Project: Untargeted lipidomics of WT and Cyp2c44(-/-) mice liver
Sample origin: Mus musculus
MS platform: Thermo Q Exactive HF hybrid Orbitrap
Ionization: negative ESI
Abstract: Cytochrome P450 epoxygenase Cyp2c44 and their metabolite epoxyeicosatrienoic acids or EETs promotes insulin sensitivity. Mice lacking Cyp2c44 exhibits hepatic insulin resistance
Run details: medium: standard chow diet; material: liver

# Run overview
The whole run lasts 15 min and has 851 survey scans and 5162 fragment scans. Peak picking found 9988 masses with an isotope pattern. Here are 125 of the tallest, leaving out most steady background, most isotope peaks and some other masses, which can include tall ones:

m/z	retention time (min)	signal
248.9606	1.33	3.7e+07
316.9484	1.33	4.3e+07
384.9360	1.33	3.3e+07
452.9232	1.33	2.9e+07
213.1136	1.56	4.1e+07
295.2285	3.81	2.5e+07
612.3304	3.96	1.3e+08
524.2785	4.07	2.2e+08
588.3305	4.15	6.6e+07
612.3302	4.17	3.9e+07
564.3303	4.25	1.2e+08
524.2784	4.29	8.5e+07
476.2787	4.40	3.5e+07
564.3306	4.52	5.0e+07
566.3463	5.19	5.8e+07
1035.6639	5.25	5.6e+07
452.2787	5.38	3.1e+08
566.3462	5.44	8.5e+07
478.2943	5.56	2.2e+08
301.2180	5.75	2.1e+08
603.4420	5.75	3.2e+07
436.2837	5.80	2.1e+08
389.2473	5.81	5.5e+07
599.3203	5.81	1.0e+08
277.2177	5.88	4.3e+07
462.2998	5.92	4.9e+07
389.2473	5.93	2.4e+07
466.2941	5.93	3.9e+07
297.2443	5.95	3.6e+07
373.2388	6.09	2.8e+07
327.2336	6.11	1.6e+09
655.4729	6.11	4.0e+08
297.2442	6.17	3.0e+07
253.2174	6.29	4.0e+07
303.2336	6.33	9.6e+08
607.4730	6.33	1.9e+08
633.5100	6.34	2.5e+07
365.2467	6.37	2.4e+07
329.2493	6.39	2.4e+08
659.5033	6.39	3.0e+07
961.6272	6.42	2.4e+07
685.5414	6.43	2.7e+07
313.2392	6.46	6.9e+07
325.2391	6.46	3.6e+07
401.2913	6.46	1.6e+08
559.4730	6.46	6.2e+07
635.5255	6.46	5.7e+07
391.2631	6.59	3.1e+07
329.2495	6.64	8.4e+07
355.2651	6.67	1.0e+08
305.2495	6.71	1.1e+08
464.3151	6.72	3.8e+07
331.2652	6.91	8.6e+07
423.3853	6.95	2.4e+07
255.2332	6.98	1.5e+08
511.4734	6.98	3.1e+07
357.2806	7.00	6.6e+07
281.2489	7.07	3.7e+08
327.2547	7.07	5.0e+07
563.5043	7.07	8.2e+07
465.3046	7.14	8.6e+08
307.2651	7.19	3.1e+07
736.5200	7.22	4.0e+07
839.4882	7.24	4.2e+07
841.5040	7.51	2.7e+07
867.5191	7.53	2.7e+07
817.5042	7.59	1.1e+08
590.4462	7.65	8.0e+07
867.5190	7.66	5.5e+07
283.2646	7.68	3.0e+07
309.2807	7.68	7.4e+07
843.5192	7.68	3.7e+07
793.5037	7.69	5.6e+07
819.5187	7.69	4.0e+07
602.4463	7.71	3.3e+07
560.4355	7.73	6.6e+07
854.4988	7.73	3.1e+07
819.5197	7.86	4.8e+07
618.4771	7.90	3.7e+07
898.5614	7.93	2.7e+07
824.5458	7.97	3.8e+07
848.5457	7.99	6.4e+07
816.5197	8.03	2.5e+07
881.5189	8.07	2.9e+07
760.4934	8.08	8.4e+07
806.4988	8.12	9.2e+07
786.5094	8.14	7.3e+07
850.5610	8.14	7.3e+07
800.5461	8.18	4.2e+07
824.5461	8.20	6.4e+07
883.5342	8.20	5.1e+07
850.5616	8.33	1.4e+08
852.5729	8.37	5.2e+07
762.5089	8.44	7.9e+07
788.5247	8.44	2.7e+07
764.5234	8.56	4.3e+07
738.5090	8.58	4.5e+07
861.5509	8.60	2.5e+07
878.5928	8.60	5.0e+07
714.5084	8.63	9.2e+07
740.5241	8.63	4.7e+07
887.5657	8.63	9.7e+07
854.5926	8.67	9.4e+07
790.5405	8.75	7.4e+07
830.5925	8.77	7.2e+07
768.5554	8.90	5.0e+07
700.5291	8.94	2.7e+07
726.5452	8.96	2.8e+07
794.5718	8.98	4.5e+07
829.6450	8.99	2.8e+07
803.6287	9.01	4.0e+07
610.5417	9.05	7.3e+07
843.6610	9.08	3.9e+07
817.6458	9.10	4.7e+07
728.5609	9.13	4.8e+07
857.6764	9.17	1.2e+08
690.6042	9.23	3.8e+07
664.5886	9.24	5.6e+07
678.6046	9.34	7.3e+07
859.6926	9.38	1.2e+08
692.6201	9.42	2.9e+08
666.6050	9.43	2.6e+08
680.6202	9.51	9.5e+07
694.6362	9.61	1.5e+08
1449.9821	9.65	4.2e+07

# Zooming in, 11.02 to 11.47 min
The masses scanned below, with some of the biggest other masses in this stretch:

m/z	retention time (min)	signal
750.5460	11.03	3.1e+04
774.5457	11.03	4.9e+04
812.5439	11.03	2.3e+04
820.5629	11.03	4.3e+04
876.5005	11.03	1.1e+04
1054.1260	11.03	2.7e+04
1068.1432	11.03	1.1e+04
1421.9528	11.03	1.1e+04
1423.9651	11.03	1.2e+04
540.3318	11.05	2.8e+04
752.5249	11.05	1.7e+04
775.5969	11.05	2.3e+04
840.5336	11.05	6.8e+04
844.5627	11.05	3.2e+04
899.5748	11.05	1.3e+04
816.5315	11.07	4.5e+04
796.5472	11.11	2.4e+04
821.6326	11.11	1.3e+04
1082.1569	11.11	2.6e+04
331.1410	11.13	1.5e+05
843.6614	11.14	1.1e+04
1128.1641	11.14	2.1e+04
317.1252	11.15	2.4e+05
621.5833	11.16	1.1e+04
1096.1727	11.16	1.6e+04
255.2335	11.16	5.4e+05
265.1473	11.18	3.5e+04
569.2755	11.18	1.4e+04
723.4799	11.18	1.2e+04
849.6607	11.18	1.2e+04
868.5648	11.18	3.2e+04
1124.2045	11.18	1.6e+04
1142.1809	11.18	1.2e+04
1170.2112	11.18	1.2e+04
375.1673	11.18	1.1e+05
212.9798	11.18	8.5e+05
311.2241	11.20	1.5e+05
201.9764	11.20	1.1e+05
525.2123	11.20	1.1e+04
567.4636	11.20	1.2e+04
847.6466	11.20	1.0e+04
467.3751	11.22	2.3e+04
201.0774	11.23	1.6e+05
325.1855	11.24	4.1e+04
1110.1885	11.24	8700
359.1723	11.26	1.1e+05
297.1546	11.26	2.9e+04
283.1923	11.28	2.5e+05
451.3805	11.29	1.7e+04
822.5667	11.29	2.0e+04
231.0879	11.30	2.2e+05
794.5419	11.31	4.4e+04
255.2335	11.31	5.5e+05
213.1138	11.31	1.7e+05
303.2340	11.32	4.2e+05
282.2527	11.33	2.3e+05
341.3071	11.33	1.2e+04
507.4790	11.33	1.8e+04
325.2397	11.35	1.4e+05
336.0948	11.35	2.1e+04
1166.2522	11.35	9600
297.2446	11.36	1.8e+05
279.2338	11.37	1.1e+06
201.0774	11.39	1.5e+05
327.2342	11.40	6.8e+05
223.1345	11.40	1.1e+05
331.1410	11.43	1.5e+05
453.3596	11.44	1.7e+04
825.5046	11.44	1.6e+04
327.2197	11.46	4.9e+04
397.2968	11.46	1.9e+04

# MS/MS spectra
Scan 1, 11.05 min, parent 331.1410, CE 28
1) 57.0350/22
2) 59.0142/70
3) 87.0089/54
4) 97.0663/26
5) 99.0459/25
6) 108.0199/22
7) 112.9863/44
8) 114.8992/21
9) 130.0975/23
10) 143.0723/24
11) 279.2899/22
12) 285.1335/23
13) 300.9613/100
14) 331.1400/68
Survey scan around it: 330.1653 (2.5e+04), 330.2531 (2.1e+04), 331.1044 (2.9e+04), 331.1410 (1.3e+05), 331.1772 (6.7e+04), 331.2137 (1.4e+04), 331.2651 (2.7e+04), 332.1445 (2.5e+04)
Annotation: The ion is C15H23O8-. This scan alone may not settle the call. Confidence 0.94. The spectrum may be mixed.
Peak assignments:
331.1400: C15H23O8- precursor
285.1335: C14H21O6-
143.0723: C7H11O3-
99.0459: C5H7O2-
97.0663: C6H9O-
87.0089: C3H3O3-
59.0142: C2H3O2-
57.0350: C3H5O-

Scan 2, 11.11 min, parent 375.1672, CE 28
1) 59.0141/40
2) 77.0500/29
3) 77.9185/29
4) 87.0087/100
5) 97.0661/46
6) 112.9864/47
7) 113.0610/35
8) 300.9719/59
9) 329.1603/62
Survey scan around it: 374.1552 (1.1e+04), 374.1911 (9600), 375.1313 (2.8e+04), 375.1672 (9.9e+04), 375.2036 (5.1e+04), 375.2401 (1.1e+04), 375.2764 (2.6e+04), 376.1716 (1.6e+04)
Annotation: Ion formula probably C17H27O9-. This scan alone may not settle the call. Confidence 0.76. The spectrum may be mixed.
Peak assignments:
329.1603: C16H25O7-
113.0610: C6H9O2-
97.0661: C6H9O-
87.0087: C3H3O3-
59.0141: C2H3O2-

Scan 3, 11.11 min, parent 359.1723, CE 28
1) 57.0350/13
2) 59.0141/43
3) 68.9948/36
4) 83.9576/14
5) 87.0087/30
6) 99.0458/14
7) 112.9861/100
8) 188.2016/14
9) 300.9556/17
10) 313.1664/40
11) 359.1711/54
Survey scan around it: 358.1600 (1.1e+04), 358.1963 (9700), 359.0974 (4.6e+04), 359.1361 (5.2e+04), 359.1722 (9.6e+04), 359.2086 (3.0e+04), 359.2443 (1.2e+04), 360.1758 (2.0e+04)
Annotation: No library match. No confident formula. Precursor loses CH2O2 to 313.1664. Small ions: 99.0458 C5H7O2-, 87.0087 C3H3O3-, 59.0141 C2H3O2-, 57.0350 C3H5O-. The spectrum may be mixed.

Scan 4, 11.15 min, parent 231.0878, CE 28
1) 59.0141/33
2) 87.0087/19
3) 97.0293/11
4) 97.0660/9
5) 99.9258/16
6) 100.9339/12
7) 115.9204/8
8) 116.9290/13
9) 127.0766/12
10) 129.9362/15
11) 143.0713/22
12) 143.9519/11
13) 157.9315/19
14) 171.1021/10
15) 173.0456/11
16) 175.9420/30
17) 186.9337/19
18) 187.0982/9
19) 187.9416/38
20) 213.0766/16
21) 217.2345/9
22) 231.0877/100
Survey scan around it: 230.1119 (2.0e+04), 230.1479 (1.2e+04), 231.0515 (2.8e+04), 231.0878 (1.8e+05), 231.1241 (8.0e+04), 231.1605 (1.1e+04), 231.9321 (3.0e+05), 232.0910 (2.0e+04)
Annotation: The ion is C10H15O6-.

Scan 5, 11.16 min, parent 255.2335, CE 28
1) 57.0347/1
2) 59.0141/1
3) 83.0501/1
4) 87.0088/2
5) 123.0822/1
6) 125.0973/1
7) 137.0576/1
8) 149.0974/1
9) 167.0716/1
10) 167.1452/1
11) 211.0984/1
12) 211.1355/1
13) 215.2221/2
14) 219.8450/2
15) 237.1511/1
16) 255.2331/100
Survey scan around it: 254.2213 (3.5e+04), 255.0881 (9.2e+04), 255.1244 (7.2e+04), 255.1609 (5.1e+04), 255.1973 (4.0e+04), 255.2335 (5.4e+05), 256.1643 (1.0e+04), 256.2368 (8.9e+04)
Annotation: The ion is C16H31O2-.

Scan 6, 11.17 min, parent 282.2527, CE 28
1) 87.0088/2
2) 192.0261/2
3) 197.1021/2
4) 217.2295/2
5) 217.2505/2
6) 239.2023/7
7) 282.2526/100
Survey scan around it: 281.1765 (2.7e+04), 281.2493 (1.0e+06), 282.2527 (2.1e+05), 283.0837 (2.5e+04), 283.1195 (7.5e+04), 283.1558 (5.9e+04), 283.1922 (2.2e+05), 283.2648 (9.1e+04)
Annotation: Ion formula probably C18H33O2-. What was isolated is the M+1 isotope of that ion.

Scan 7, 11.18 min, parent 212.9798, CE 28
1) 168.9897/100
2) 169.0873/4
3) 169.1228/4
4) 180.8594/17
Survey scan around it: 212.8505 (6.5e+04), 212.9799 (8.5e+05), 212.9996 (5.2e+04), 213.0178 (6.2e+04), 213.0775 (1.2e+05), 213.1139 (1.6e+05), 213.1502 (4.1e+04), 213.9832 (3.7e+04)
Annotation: [M-H]- of C4HF7O2; best candidate, uncertain: PFBA, O=C(O)C(F)(F)C(F)(F)C(F)(F)F. Confidence 0.58. Likely class: Alkyl halides.
Ranked candidates for C4HF7O2 [M-H]-:
58% PFBA, O=C(O)C(F)(F)C(F)(F)C(F)(F)F
42% something else
Peak assignments:
168.9897: C3F7-

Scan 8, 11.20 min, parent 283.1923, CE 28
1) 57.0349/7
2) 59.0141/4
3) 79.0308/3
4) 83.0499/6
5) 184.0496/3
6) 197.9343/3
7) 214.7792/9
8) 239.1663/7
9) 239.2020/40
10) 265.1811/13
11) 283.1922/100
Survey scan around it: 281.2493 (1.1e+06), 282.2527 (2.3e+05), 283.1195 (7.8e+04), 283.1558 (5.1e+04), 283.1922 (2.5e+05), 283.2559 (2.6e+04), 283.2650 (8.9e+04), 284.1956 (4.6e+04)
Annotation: C16H27O4-; most likely C16H28O4 as [M-H]-. No structure assigned. Confidence 0.87. The spectrum may be mixed.
Peak assignments:
283.1922: C16H27O4- precursor
265.1811: C16H25O3-
239.2020: C15H27O2-
239.1663: C14H23O3-
83.0499: C5H7O-
59.0141: C2H3O2-
57.0349: C3H5O-

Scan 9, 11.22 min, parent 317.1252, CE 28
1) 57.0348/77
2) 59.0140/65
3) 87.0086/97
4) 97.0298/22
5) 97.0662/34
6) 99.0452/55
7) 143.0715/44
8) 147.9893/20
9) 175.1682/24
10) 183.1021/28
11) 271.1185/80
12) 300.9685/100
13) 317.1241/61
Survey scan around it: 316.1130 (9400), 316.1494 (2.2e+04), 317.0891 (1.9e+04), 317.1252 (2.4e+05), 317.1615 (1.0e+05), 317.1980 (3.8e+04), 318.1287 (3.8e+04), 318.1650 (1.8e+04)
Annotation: The ion is C14H21O8-. Confidence 0.94.
Peak assignments:
317.1241: C14H21O8- precursor
271.1185: C13H19O6-
183.1021: C10H15O3-
143.0715: C7H11O3-
99.0452: C5H7O2-
97.0662: C6H9O-
97.0298: C5H5O2-
87.0086: C3H3O3-
59.0140: C2H3O2-
57.0348: C3H5O-

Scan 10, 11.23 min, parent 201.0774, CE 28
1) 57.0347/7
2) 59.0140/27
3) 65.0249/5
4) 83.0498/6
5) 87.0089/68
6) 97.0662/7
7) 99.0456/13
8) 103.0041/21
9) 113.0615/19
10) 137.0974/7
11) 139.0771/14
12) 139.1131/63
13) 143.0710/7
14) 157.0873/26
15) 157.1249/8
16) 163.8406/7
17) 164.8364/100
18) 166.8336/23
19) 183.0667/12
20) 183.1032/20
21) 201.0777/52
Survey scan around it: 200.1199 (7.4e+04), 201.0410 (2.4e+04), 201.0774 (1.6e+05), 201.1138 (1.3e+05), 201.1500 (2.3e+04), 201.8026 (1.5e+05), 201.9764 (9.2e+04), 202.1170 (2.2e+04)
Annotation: Ion formula probably C9H13O5-. This spectrum alone may not be enough to confirm it. The spectrum may be mixed.

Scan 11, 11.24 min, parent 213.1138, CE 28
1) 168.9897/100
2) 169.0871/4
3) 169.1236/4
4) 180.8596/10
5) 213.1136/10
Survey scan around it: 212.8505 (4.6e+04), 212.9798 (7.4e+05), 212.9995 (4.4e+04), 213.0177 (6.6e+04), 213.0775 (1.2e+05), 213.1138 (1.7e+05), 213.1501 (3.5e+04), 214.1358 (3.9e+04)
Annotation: Ion formula probably C11H17O4-. Another ion of the same compound would help confirm this. Some main peaks are unassigned, so the spectrum may be mixed. The spectrum may be mixed.

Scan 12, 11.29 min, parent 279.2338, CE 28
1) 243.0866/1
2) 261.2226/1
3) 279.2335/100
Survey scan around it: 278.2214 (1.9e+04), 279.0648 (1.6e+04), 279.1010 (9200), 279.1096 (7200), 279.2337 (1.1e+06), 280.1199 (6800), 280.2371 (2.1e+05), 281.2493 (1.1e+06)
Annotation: Ion formula probably C18H31O2-. This scan alone may not settle the call. Confidence 0.75.
Peak assignments:
279.2335: C18H31O2- precursor
261.2226: C18H29O-

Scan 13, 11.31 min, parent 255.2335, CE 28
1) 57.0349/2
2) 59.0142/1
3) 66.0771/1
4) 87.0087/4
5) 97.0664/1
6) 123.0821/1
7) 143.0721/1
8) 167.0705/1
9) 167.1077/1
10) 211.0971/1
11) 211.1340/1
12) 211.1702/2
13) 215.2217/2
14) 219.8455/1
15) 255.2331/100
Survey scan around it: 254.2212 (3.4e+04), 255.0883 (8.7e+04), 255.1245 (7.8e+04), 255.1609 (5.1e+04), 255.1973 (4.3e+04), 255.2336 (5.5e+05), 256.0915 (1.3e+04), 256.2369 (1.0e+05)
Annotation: C16H31O2-; most likely C16H32O2 as [M-H]-. No structure assigned.

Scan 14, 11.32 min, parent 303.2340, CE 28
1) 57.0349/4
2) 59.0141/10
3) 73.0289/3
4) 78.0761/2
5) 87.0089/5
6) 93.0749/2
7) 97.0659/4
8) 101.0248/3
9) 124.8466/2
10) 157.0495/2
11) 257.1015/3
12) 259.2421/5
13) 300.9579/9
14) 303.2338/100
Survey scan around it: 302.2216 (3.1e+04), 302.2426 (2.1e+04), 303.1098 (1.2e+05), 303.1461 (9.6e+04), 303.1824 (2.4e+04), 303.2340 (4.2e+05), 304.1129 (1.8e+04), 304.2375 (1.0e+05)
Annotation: The ion is C20H31O2-. This scan alone may not settle the call.

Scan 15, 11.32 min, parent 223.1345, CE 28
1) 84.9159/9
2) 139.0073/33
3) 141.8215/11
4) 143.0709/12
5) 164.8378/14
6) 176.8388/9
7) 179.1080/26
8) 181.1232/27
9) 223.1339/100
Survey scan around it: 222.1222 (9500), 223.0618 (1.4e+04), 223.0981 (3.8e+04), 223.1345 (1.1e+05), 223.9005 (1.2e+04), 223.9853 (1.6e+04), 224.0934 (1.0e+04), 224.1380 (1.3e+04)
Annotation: Ion formula probably C13H19O3-.

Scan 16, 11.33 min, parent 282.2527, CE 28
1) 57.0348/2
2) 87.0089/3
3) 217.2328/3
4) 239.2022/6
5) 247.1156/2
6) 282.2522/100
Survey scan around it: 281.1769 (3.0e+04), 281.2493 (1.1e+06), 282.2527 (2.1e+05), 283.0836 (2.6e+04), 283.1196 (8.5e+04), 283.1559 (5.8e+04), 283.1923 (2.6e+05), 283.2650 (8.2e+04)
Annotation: Ion formula probably C18H33O2-. What was isolated is the M+1 isotope of that ion. Confidence 0.82.

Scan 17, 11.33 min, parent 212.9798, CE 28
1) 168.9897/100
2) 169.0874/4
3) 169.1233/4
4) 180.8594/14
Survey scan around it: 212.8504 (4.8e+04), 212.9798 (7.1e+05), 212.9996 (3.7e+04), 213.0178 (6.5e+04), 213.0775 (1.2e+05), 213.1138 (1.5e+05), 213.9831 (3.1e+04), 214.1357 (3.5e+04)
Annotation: [M-H]- of C4HF7O2; best candidate, uncertain: PFBA, O=C(O)C(F)(F)C(F)(F)C(F)(F)F. Confidence 0.58. Likely class: Alkyl halides.
Ranked candidates for C4HF7O2 [M-H]-:
58% PFBA, O=C(O)C(F)(F)C(F)(F)C(F)(F)F
42% something else
Peak assignments:
168.9897: C3F7-

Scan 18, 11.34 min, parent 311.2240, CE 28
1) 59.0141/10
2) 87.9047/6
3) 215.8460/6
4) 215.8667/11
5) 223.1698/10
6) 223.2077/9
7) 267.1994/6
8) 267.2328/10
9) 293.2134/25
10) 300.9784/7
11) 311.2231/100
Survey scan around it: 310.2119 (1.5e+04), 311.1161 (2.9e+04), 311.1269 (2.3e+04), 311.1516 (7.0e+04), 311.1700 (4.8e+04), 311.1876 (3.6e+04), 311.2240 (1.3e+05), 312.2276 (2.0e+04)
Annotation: Tentatively the lipid FA 18:2;O2 (C18H32O4, [M-H]-). Confidence 0.52. The spectrum may be mixed.
Peak assignments:
311.2231: C18H31O4- precursor
293.2134: C18H29O3-
267.2328: C17H31O2-
223.2077: C15H27O-
223.1698: C14H23O2-
59.0141: C2H3O2-

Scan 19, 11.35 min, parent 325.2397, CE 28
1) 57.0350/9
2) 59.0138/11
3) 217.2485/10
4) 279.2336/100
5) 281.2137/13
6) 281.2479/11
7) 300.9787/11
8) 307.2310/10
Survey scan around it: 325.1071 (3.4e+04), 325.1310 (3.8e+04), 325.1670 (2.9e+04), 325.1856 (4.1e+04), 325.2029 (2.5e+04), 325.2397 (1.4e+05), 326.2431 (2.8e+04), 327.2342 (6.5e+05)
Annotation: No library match. Ranked ion formulas (unconfirmed): C19H33O4-, score 0.92. If C19H33O4-: fragments: 281.2479 C18H33O2-, 281.2137 C17H29O3-, 279.2336 C18H31O2-, 59.0138 C2H3O2-, 57.0350 C3H5O-. Precursor loses CH2O2 to 279.2336. The spectrum may be mixed.

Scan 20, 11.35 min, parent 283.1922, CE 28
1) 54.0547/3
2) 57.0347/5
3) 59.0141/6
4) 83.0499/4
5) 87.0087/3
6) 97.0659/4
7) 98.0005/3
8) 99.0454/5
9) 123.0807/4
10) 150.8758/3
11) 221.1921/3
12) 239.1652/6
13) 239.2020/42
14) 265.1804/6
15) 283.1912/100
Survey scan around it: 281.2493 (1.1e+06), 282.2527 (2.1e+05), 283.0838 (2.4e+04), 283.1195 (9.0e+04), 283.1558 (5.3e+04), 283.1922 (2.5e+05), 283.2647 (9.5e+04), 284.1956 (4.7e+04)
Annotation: C16H27O4-; most likely C16H28O4 as [M-H]-. No structure assigned. Confidence 0.90. The spectrum may be mixed.
Peak assignments:
283.1912: C16H27O4- precursor
265.1804: C16H25O3-
239.2020: C15H27O2-
239.1652: C14H23O3-
221.1921: C15H25O-
99.0454: C5H7O2-
97.0659: C6H9O-
87.0087: C3H3O3-
83.0499: C5H7O-
59.0141: C2H3O2-
57.0347: C3H5O-

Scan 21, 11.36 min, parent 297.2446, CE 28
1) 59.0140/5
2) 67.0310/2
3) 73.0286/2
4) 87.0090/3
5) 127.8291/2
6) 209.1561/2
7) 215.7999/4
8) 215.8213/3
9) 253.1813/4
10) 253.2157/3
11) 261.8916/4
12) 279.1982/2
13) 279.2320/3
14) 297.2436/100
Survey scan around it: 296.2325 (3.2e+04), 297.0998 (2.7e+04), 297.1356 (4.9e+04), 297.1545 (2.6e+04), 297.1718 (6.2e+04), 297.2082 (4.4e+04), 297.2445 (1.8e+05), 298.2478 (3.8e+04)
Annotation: Ion formula probably C18H33O3-. The spectrum may be mixed.

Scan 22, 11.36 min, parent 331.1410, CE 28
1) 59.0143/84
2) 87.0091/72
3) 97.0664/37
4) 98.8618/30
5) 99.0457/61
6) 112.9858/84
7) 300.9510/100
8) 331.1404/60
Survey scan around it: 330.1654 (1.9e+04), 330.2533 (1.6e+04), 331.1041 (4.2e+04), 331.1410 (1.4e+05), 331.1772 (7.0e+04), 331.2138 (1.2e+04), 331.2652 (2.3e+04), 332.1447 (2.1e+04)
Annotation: Ion formula probably C15H23O8-. Another ion of the same compound would help confirm this. Confidence 0.73. The spectrum may be mixed.
Peak assignments:
331.1404: C15H23O8- precursor
99.0457: C5H7O2-
97.0664: C6H9O-
87.0091: C3H3O3-
59.0143: C2H3O2-

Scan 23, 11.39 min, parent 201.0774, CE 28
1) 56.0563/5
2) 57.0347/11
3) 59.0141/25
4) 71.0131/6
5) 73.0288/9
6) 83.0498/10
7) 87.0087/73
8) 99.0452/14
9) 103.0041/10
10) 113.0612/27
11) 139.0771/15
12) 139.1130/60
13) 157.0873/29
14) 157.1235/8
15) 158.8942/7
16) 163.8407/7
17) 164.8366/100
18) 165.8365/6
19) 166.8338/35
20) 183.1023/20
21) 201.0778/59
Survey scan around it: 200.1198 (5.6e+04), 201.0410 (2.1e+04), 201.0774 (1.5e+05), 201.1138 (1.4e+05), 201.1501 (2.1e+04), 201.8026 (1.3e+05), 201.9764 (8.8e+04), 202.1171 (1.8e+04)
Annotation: Ion formula probably C9H13O5-. This spectrum alone may not be enough to confirm it. The spectrum may be mixed.

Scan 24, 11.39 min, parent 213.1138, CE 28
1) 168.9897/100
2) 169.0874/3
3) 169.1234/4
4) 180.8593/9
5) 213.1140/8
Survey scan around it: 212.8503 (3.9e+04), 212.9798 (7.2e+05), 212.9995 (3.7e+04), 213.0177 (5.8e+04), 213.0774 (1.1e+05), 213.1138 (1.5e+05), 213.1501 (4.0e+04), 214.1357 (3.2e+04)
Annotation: Ion formula probably C11H17O4-. Another ion of the same compound would help confirm this. Some main peaks are unassigned, so the spectrum may be mixed. The spectrum may be mixed.

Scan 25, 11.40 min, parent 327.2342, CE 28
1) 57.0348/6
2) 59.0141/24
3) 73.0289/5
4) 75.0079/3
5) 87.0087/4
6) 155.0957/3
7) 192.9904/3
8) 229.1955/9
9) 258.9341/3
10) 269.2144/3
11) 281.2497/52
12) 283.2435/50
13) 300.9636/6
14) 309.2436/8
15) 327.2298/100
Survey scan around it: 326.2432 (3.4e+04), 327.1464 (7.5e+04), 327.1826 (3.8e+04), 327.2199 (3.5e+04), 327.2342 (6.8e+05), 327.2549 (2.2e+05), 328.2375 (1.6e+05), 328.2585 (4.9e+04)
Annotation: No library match. No confident formula. Precursor loses CO2 to 283.2435. Small ions: 87.0087 C3H3O3-, 73.0289 C3H5O2-, 59.0141 C2H3O2-, 57.0348 C3H5O-.

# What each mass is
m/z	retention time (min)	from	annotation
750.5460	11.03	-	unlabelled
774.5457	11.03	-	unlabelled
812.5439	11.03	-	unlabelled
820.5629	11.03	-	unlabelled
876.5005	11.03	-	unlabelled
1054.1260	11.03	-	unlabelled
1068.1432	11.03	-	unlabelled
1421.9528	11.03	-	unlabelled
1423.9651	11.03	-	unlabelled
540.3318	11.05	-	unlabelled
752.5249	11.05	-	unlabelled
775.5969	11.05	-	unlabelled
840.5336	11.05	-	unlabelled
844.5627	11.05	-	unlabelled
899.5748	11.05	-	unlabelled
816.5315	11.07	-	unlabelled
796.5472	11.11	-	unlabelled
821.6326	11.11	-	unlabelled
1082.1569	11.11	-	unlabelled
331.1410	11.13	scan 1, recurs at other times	probably C15H23O8- (the spectrum may be mixed) (perhaps background, or a peak's tail)
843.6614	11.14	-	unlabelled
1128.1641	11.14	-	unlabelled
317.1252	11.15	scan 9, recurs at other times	C14H21O8- (perhaps background, or a peak's tail)
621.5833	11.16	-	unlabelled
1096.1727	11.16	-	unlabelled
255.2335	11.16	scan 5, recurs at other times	probably C16H31O2- (perhaps background, or a peak's tail)
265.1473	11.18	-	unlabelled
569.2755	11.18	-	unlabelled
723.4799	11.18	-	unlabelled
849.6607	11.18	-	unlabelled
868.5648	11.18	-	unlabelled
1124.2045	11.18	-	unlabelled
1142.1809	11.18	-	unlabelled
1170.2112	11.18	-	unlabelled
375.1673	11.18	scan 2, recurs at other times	tentatively C17H27O9- (the spectrum may be mixed) (perhaps background, or a peak's tail)
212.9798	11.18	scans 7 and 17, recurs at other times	tentatively PFBA, C4HF7O2 [M-H]-, usually a lab contaminant (perhaps background, or a peak's tail)
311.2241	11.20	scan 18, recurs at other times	tentatively FA 18:2;O2, C18H32O4 [M-H]- (the spectrum may be mixed) (perhaps background, or a peak's tail)
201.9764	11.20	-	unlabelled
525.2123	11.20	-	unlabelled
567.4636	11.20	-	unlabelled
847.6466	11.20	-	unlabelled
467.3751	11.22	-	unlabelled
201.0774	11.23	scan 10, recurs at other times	tentatively C9H13O5- (the spectrum may be mixed) (perhaps background, or a peak's tail)
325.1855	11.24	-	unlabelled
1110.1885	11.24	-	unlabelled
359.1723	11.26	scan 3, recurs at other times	unlabelled (perhaps background, or a peak's tail)
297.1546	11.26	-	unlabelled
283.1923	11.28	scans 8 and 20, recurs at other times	probably C16H28O4 [M-H]- (the spectrum may be mixed) (perhaps background, or a peak's tail)
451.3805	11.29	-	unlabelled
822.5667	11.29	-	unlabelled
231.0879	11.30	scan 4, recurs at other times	probably C10H15O6- (perhaps background, or a peak's tail)
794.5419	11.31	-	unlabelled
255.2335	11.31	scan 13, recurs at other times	probably C16H32O2 [M-H]- (perhaps background, or a peak's tail)
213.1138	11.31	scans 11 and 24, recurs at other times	tentatively C11H17O4- (the spectrum may be mixed) (perhaps background, or a peak's tail)
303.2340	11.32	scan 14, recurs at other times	probably C20H31O2- (perhaps background, or a peak's tail)
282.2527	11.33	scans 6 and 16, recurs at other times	perhaps an isotope peak of C18H33O2- (perhaps background, or a peak's tail)
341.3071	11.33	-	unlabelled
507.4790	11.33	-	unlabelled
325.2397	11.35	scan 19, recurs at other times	unlabelled (perhaps background, or a peak's tail)
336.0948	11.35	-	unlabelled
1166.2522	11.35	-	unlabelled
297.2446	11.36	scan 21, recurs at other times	tentatively C18H33O3- (the spectrum may be mixed) (perhaps background, or a peak's tail)
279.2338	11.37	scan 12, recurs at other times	tentatively C18H31O2- (perhaps background, or a peak's tail)
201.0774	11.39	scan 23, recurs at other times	tentatively C9H13O5- (the spectrum may be mixed) (perhaps background, or a peak's tail)
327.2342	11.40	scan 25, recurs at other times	unlabelled (perhaps background, or a peak's tail)
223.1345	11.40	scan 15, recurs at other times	tentatively C13H19O3- (perhaps background, or a peak's tail)
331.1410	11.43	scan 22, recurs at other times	tentatively C15H23O8- (the spectrum may be mixed) (perhaps background, or a peak's tail)
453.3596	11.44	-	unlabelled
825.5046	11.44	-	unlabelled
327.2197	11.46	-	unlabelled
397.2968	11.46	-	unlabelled